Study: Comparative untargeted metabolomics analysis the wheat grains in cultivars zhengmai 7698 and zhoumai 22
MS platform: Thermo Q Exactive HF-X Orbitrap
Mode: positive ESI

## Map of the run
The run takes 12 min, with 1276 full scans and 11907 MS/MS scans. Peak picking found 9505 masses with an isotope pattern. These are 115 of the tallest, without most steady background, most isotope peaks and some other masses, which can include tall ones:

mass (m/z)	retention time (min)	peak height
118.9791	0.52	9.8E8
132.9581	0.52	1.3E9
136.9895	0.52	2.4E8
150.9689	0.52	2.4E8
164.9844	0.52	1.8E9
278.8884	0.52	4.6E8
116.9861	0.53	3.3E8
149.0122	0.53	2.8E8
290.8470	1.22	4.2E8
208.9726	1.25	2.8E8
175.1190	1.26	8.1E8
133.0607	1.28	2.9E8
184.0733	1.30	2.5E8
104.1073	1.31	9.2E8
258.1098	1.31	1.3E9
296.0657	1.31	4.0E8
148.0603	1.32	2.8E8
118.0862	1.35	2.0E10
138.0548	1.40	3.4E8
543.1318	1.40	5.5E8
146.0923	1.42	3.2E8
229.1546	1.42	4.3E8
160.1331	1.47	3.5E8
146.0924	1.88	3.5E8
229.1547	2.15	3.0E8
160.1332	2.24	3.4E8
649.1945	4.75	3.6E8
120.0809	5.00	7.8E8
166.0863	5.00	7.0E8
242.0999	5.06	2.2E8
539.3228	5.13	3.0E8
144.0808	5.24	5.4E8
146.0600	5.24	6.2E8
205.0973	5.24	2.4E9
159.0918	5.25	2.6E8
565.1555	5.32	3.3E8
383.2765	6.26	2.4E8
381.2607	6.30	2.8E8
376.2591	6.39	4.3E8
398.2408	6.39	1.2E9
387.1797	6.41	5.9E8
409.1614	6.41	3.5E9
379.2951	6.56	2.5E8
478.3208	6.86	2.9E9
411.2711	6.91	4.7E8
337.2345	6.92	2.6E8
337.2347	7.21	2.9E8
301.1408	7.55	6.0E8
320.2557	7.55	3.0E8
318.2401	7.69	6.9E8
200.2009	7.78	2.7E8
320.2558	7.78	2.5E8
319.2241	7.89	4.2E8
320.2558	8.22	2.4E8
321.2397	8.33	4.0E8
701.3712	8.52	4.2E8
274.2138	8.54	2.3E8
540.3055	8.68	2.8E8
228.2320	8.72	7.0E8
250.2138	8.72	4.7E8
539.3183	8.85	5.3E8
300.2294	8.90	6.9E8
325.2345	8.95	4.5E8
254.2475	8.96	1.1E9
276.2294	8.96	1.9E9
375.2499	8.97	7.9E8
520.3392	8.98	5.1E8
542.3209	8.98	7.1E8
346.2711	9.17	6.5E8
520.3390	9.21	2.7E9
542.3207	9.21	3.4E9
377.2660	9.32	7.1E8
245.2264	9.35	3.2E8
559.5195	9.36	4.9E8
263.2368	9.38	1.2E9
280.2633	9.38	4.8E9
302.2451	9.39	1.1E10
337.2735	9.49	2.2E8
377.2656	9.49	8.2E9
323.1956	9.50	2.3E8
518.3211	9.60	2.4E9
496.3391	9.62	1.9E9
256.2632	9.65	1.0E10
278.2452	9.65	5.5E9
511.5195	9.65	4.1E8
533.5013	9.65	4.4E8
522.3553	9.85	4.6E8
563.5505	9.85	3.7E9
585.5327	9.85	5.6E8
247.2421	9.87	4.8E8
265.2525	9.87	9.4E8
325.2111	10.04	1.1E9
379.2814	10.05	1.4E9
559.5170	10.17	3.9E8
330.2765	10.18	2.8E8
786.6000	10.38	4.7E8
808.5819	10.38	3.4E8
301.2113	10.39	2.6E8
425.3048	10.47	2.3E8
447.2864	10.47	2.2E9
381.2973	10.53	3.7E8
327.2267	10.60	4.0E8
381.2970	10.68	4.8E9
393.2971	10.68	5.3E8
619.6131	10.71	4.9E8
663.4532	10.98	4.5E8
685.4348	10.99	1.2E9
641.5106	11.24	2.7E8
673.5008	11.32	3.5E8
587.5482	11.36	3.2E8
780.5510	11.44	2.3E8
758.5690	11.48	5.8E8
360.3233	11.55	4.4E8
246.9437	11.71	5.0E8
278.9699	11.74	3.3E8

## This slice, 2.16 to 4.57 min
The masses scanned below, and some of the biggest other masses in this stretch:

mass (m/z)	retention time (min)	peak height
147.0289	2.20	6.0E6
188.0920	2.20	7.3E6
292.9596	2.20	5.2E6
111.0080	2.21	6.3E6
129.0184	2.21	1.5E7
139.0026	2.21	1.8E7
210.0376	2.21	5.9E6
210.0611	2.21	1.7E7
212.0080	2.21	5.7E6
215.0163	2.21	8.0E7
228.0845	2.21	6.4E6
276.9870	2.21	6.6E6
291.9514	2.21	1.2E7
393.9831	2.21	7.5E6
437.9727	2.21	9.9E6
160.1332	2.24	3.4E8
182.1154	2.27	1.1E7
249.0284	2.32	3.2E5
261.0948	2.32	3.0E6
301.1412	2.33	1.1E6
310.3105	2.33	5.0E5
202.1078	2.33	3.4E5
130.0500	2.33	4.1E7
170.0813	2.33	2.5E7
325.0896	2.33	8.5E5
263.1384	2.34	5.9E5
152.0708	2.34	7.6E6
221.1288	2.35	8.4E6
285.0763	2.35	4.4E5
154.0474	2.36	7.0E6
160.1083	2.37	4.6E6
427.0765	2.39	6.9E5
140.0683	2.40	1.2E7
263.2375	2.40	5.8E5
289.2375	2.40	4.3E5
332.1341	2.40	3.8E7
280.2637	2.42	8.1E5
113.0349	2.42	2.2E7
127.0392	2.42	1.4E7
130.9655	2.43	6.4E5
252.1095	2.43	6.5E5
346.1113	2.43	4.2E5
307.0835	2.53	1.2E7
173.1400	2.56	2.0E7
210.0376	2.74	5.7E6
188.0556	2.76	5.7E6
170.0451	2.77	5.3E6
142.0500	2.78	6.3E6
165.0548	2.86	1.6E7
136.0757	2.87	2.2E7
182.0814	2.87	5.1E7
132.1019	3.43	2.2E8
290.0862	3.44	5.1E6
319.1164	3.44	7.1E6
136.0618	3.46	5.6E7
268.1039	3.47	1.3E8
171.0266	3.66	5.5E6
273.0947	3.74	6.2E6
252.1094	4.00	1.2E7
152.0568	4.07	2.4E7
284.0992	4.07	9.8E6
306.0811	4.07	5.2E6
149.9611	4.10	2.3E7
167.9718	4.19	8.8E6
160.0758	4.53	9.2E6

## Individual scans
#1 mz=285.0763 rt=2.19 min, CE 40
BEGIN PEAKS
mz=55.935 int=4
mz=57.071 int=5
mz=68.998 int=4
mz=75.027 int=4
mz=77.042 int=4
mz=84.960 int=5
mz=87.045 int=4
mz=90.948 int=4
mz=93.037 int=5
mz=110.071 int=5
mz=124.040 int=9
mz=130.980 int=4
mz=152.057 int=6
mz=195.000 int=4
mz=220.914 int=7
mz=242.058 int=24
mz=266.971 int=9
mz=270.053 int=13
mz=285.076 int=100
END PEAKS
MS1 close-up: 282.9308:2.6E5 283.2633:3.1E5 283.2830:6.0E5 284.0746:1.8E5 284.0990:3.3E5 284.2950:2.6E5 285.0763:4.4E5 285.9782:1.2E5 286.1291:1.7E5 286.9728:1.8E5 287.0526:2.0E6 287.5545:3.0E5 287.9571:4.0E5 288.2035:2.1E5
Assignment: Tentative composition C16H13O5+.

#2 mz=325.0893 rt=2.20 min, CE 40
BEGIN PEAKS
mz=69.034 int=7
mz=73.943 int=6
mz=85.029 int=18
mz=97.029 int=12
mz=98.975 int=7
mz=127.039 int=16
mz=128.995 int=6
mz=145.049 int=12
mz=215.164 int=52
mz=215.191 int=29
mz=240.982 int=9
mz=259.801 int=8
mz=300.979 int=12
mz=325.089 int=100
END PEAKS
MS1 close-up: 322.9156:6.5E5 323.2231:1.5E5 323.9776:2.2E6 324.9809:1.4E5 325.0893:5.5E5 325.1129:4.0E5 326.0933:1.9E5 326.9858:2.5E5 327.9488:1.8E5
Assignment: Small ions: 127.039 C6H7O3+, 97.029 C5H5O2+, 85.029 C4H5O2+, 69.034 C4H5O+.

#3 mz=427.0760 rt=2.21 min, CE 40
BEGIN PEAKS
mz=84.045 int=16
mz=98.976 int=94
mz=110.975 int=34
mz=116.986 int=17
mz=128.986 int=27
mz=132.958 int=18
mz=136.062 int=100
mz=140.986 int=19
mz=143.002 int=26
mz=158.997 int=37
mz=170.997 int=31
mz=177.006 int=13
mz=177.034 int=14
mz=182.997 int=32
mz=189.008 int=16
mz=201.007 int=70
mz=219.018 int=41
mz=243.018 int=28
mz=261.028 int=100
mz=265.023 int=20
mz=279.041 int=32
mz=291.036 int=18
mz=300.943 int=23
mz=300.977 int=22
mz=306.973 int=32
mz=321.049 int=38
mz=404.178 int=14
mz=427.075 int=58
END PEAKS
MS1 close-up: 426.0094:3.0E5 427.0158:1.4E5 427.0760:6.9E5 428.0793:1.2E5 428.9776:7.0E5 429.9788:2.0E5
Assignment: Precursor loses C6H10O5 to 265.023. Small ions: 84.045 C4H6NO+. Often a marker: 84.045 (glutamate or glutamine fragment); isomers are possible.

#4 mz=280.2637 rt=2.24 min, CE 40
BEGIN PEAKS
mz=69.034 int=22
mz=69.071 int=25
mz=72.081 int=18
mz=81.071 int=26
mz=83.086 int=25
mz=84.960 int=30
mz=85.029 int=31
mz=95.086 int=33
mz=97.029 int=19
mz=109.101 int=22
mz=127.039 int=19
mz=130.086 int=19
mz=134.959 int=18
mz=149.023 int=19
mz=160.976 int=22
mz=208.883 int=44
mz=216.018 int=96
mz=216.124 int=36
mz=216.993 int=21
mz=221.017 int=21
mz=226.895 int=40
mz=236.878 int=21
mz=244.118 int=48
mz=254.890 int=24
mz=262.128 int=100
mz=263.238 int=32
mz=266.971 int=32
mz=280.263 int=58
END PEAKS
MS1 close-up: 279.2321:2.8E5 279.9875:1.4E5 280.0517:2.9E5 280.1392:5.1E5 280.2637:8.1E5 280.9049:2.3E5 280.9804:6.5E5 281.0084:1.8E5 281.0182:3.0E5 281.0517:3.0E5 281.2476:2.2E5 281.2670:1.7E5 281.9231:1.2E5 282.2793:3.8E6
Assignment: Precursor loses NH3 to 263.238. Small ions: 109.101 C8H13+, 95.086 C7H11+, 83.086 C6H11+, 81.071 C6H9+, 72.081 C4H10N+, 69.071 C5H9+, 69.034 C4H5O+. The spectrum may be mixed.

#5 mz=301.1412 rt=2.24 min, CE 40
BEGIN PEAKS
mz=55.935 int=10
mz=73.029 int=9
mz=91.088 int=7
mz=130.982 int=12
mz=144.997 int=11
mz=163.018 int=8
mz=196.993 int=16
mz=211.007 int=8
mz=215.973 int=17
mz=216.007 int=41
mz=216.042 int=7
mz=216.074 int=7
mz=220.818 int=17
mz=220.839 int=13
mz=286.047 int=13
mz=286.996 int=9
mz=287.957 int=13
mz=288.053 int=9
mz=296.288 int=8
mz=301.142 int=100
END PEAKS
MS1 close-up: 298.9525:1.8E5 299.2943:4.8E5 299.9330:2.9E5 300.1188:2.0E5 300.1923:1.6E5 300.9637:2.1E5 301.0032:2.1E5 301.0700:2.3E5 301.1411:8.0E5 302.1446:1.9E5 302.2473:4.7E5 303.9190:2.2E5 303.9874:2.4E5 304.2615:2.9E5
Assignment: Tentative composition C16H22NaO4+. Another ion of the same compound would help confirm this.

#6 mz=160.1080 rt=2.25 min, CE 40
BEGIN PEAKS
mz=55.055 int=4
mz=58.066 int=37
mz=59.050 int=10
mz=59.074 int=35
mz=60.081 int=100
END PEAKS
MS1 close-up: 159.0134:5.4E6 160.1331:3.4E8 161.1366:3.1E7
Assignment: Ion formula C6H14N3O2+; adduct and structure open.
Fragment ions:
55.055 = C4H7+
58.066 = C3H8N+
59.050 = C3H7O+
60.081 = C3H10N+

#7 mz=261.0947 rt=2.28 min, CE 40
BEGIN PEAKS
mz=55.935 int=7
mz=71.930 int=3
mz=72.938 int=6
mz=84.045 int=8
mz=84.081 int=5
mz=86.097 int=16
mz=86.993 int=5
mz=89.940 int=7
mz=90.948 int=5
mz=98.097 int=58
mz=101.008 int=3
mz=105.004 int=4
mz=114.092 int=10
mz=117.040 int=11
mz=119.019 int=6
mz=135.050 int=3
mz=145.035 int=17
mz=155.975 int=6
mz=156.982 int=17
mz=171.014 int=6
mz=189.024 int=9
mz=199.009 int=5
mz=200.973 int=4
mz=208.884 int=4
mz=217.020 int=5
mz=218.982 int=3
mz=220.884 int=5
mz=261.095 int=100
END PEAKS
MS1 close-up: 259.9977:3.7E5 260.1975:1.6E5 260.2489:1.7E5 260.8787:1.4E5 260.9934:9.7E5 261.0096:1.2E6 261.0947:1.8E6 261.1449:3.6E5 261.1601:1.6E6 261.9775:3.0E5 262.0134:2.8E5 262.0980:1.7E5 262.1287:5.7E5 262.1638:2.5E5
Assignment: Small ions: 114.092 C6H12NO+, 98.097 C6H12N+, 86.097 C5H12N+, 84.081 C5H10N+, 84.045 C4H6NO+. Often a marker: 86.097 (leucine or isoleucine immonium); isomers are possible. The spectrum may be mixed.

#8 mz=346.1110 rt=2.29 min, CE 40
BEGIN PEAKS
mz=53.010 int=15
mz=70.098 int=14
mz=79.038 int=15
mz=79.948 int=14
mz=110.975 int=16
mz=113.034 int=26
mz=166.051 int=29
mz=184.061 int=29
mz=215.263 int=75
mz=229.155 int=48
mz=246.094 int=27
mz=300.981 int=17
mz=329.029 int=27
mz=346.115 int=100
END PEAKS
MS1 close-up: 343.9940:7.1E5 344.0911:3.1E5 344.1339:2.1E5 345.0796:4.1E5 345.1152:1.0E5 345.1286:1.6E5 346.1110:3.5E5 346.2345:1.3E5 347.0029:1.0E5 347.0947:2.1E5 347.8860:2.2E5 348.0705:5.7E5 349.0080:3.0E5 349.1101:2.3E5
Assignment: Small ions: 113.034 C4H5N2O2+, 79.038 C2H7O3+.

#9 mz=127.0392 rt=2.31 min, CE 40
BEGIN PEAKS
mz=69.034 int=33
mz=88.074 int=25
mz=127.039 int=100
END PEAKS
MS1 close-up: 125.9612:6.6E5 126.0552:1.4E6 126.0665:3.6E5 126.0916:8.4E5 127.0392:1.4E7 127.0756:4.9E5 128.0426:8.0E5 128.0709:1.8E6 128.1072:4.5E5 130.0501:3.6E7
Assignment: Ion formula C6H7O3+; adduct and structure open. This scan alone may not settle the call.
Fragment ions:
69.034 = C4H5O+ loss of C2H2O2
127.039 = precursor

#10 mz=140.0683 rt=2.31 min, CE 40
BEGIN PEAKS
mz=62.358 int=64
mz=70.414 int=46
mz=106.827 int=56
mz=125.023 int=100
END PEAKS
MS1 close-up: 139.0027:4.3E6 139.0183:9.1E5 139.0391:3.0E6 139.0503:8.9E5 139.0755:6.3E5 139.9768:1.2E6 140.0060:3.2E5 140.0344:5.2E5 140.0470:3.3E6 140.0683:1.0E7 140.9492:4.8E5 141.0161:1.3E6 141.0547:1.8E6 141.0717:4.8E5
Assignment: Tentative composition C5H11NNaO2+. May be an in-source fragment. Some main peaks are unassigned, so the spectrum may be mixed.

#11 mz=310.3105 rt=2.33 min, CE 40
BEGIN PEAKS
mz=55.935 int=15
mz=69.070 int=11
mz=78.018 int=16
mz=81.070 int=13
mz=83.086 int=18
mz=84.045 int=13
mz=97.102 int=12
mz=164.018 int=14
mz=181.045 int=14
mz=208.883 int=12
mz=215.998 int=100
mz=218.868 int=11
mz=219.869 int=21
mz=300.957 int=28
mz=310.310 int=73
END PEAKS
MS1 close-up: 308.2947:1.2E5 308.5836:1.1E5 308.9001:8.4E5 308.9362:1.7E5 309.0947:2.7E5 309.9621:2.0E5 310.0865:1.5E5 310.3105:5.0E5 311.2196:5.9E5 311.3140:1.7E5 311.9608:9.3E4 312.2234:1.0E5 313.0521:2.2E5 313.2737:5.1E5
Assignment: Small ions: 97.102 C7H13+, 84.045 C4H6NO+, 83.086 C6H11+, 81.070 C6H9+, 69.070 C5H9+.

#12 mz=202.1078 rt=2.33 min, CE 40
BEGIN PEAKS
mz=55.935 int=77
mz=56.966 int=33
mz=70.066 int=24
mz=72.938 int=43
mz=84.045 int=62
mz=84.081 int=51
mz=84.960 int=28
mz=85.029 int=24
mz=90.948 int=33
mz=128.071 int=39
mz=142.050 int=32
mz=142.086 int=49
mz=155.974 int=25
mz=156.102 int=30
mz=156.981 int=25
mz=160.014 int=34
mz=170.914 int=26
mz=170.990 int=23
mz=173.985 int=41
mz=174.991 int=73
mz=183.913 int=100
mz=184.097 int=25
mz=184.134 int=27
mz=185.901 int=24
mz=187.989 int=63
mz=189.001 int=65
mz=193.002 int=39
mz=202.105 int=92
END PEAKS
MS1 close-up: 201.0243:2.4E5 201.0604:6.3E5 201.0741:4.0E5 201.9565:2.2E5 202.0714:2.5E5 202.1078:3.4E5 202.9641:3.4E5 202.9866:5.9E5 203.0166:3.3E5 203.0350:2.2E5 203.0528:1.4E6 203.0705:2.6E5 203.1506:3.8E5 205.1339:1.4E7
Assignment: Precursor loses C2H4O2 to 142.086. Small ions: 156.102 C8H14NO2+, 142.050 C6H8NO3+, 85.029 C4H5O2+, 84.081 C5H10N+, 84.045 C4H6NO+, 70.066 C4H8N+. Often a marker: 84.081 (lysine or pipecolate immonium), 84.045 (glutamate or glutamine fragment), 70.066 (proline immonium); isomers are possible. The spectrum may be mixed.

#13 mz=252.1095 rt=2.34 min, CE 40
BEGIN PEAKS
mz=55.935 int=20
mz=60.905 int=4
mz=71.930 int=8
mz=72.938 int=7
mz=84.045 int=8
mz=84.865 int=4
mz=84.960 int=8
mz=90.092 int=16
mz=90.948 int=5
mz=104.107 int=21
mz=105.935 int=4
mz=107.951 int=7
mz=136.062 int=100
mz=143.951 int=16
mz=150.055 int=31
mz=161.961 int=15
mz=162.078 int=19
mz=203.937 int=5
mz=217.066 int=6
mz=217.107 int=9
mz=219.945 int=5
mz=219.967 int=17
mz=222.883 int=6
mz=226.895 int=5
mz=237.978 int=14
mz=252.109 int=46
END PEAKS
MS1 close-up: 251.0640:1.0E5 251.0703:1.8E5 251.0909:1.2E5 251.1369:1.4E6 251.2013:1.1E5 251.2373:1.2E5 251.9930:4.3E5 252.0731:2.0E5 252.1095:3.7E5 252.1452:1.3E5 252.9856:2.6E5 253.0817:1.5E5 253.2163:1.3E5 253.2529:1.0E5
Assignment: Tentative composition C10H14N5O3+. This scan alone may not settle the call. The spectrum may be mixed.
Fragment ions:
84.045 = C4H6NO+
136.062 = C5H6N5+
150.055 = C8H8NO2+
162.078 = C7H8N5+ loss of C3H6O3
252.109 = precursor
Possible structures for C10H13N5O3 [M+H]+ (probability):
8% cordycepin, Nc1ncnc2c1ncn2C1OC(CO)CC1O
4% Oxetanocin A, Nc1ncnc2c1ncn2C1OC(CO)C1CO
88% none of these

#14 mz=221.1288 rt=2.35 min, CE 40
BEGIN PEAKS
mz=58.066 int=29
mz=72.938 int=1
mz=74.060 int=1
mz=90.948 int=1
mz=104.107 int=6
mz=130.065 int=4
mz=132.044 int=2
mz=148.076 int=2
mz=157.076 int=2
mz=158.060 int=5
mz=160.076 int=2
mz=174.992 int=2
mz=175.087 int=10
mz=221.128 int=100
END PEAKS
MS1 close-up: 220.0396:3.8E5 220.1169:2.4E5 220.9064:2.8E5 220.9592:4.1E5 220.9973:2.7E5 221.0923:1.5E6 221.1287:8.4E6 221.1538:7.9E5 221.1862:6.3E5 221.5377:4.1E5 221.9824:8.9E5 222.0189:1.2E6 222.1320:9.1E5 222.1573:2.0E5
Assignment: C12H17N2O2+; most likely C12H16N2O2 as [M+H]+. No structure assigned.
Fragment ions:
58.066 = C3H8N+
74.060 = C3H8NO+
130.065 = C9H8N+ loss of C3H9NO2
132.044 = C8H6NO+ loss of C4H11NO
148.076 = C9H10NO+ loss of C3H7NO
157.076 = C10H9N2+
158.060 = C10H8NO+
160.076 = C10H10NO+ loss of C2H7NO
175.087 = C10H11N2O+ loss of C2H6O
221.128 = precursor
Possible structures for C12H16N2O2 [M+H]+ (probability):
46% O=c1cccc2n1CC1CC2CN(CO)C1
3% C[N+]1([O-])CC2CC(C1)c1cccc(=O)n1C2
51% none of these

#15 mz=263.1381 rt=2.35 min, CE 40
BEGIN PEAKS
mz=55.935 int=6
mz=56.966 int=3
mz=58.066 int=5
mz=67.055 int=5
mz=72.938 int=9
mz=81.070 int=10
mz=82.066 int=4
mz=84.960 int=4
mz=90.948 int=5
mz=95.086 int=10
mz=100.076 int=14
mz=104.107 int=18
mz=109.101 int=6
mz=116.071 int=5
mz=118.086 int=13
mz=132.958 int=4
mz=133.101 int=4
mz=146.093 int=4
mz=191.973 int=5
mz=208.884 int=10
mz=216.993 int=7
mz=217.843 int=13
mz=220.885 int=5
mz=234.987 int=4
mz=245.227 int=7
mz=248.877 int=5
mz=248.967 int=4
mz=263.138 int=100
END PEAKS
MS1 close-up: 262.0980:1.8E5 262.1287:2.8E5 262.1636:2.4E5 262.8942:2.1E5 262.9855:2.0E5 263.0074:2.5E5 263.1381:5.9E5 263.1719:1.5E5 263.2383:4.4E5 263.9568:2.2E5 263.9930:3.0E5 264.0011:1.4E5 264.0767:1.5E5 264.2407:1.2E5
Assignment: Tentative composition C14H19N2O3+. The call may need more than this one scan. The spectrum may be mixed.
Fragment ions:
58.066 = C3H8N+
67.055 = C5H7+
81.070 = C6H9+
82.066 = C5H8N+
95.086 = C7H11+
100.076 = C5H10NO+
104.107 = C5H14NO+
109.101 = C8H13+
116.071 = C5H10NO2+
118.086 = C5H12NO2+
133.101 = C10H13+
263.138 = precursor

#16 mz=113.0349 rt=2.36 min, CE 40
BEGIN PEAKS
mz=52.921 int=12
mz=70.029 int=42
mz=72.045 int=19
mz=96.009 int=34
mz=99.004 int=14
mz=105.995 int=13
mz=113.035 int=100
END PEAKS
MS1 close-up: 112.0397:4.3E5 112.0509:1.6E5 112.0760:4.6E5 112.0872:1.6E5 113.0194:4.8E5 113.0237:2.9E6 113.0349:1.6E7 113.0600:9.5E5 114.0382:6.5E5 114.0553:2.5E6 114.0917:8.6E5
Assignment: C4H5N2O2+; most likely C4H4N2O2 as [M+H]+. No structure assigned.
Fragment ions:
70.029 = C3H4NO+ loss of HNCO
96.009 = C4H2NO2+ loss of NH3
113.035 = precursor
Possible structures for C4H4N2O2 [M+H]+ (probability):
48% Uracil, O=c1cc[nH]c(=O)[nH]1
52% none of these

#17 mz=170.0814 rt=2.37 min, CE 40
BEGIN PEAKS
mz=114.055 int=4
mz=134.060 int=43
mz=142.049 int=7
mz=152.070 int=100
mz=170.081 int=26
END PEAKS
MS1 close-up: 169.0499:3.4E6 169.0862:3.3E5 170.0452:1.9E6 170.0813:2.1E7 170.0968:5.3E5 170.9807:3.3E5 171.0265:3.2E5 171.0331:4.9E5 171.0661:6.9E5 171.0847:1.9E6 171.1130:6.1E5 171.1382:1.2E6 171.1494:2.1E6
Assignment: Ion formula C8H12NO3+; adduct and structure open. Likely class: Pyridines and derivatives. May be an in-source fragment.
Fragment ions:
114.055 = C5H8NO2+ loss of C3H4O
134.060 = C8H8NO+ loss of 2 H2O
142.049 = C6H8NO3+ loss of C2H4
152.070 = C8H10NO2+ loss of H2O
170.081 = precursor

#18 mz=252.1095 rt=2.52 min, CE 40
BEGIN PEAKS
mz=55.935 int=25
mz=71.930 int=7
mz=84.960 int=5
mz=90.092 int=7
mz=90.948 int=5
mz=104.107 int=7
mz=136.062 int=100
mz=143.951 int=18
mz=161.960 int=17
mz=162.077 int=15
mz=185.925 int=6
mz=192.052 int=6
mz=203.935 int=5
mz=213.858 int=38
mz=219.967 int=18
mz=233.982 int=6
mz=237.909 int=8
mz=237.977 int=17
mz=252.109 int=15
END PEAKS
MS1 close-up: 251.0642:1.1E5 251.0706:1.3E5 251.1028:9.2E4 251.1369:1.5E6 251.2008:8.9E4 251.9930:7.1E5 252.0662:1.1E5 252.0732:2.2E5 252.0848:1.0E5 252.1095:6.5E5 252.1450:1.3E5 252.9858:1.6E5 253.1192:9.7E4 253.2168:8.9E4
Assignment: Tentative composition C10H14N5O3+. The spectrum may be mixed.

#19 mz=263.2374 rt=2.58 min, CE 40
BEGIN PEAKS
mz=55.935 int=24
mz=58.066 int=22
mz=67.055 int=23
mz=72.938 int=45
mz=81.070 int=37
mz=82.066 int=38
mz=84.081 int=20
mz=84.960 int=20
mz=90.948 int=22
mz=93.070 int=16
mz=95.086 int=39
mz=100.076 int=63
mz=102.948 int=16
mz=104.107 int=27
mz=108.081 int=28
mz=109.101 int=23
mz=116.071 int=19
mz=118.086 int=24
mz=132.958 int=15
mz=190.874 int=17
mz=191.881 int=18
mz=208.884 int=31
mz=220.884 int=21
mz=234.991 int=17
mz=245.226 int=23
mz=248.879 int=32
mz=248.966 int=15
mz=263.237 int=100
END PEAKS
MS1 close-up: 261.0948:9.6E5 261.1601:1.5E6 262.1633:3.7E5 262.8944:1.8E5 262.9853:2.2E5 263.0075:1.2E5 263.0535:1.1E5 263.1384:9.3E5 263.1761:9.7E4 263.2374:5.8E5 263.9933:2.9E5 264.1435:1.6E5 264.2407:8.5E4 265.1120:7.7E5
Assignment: Precursor loses H2O to 245.226. Small ions: 109.101 C8H13+, 95.086 C7H11+, 93.070 C7H9+, 81.070 C6H9+, 67.055 C5H7+, 58.066 C3H8N+. The spectrum may be mixed.

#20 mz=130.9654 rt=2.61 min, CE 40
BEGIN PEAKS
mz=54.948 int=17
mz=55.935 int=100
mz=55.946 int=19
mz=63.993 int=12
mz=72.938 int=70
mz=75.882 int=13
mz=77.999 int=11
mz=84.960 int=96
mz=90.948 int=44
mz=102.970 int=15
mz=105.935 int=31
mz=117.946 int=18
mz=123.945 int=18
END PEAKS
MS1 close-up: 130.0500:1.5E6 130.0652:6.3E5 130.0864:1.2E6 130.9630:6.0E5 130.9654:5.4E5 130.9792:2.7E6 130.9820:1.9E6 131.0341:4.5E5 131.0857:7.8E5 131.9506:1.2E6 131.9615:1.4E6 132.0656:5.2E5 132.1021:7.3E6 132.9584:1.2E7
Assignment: Reads as inorganic or metal-containing ion. The spectrum may be mixed.

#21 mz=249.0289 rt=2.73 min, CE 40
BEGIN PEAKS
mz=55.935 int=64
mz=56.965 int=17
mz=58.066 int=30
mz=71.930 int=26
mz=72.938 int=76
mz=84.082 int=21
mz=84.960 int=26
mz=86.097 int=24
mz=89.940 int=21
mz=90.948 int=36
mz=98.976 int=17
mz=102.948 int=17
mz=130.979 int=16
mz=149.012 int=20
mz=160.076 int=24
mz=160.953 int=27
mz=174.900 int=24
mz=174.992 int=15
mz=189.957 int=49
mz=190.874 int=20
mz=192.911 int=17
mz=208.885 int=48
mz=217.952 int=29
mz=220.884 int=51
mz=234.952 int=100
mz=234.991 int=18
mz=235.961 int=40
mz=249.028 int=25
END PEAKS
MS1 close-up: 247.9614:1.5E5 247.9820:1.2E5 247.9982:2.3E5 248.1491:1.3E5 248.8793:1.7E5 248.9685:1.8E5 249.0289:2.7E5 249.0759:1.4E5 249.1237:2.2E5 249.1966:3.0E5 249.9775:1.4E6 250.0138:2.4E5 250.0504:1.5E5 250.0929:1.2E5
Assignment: Reads as inorganic or metal-containing ion. The spectrum may be mixed.

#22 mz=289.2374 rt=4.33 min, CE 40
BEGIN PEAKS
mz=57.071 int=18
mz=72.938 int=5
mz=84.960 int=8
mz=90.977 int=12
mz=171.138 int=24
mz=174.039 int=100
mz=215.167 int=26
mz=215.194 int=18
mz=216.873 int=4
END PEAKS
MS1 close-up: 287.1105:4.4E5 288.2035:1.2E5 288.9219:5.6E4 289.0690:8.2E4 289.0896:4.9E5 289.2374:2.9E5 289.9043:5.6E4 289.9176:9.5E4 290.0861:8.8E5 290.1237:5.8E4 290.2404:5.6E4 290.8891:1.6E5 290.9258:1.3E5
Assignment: C16H33O4+; most likely C16H32O4 as [M+H]+. No structure assigned. Some main peaks are unassigned, so the spectrum may be mixed. The spectrum may be mixed.

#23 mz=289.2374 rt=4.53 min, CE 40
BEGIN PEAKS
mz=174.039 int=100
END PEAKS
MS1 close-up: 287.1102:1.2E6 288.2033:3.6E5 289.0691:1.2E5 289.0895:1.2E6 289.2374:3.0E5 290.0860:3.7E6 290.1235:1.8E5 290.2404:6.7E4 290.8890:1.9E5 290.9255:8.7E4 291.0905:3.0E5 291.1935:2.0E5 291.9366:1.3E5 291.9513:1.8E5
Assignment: C16H33O4+; most likely C16H32O4 as [M+H]+. No structure assigned. Some main peaks are unassigned, so the spectrum may be mixed. The spectrum may be mixed.

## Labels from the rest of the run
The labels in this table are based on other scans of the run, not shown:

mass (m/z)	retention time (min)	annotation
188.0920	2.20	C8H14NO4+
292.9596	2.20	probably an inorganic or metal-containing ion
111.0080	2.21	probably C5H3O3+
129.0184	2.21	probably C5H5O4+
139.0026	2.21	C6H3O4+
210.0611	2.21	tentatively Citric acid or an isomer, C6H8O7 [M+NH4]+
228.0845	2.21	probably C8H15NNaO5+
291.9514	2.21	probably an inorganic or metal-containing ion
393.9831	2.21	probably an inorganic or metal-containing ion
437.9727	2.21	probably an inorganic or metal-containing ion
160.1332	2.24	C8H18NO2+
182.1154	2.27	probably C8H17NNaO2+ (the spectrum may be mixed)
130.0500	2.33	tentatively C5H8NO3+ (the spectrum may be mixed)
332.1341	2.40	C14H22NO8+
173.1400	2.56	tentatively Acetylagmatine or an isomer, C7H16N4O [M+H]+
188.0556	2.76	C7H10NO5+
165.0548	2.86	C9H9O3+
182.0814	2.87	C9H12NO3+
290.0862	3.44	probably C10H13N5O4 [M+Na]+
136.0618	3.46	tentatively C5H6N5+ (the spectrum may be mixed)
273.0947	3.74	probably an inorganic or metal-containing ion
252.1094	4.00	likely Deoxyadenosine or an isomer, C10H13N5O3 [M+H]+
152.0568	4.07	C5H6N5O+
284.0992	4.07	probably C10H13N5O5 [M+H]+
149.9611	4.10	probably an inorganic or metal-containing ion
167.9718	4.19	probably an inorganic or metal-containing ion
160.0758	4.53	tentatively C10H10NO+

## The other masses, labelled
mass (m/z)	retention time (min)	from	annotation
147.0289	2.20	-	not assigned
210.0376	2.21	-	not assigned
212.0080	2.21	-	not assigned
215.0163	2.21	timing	probably [M+Na]+ of the molecule that gives 210.0611 (tentatively Citric acid or an isomer)
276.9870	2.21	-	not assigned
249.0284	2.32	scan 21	probably an inorganic or metal-containing ion
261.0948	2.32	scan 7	not assigned
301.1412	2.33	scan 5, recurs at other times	tentatively C16H22NaO4+ (perhaps background, or a peak's tail)
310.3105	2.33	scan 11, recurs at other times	not assigned (perhaps background, or a peak's tail)
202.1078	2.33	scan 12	not assigned
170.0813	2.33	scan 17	C8H12NO3+
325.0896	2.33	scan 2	not assigned
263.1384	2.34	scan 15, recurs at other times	tentatively C14H19N2O3+ (the spectrum may be mixed) (perhaps background, or a peak's tail)
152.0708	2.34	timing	probably an in-source fragment of the molecule that gives 170.0813 (C8H12NO3+)
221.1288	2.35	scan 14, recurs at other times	probably C12H16N2O2 [M+H]+ (perhaps background, or a peak's tail)
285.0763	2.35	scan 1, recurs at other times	tentatively C16H13O5+ (perhaps background, or a peak's tail)
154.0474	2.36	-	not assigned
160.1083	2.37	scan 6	C6H14N3O2+
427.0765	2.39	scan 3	not assigned
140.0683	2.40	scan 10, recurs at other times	tentatively C5H11NNaO2+ (the spectrum may be mixed) (perhaps background, or a peak's tail)
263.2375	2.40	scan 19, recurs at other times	not assigned (perhaps background, or a peak's tail)
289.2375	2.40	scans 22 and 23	probably C16H32O4 [M+H]+ (the spectrum may be mixed)
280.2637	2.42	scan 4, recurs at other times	not assigned (perhaps background, or a peak's tail)
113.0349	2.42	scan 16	probably C4H4N2O2 [M+H]+
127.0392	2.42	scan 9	probably C6H7O3+
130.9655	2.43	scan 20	probably an inorganic or metal-containing ion
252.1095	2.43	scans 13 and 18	tentatively C10H14N5O3+ (the spectrum may be mixed)
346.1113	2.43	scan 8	not assigned
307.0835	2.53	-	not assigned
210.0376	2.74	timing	probably [M+Na]+ of the molecule that gives 188.0556 (C7H9NO5)
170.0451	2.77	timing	probably [M+H-H2O]+ of the molecule that gives 188.0556 (C7H9NO5)
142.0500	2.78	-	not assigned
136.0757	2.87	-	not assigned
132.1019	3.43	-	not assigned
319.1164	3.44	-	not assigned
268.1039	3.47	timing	probably [M+H]+ of the molecule that gives 290.0862 (C10H13N5O4)
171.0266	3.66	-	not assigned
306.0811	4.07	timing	probably [M+Na]+ of the molecule that gives 284.0992 (C10H13N5O5)

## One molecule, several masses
- At 2.21 min, 2 masses probably come from one molecule, tentatively Citric acid or an isomer (C6H8O7): 210.0611 [M+NH4]+ and 215.0163 [M+Na]+.
- At 2.76 min, 3 masses probably come from one molecule, C7H9NO5: 188.0556 [M+H]+, 210.0376 [M+Na]+ and 170.0451 [M+H-H2O]+.
- At 3.44 min, 2 masses probably come from one molecule, C10H13N5O4: 290.0862 [M+Na]+ and 268.1039 [M+H]+.
- At 4.07 min, 2 masses probably come from one molecule, C10H13N5O5: 284.0992 [M+H]+ and 306.0811 [M+Na]+.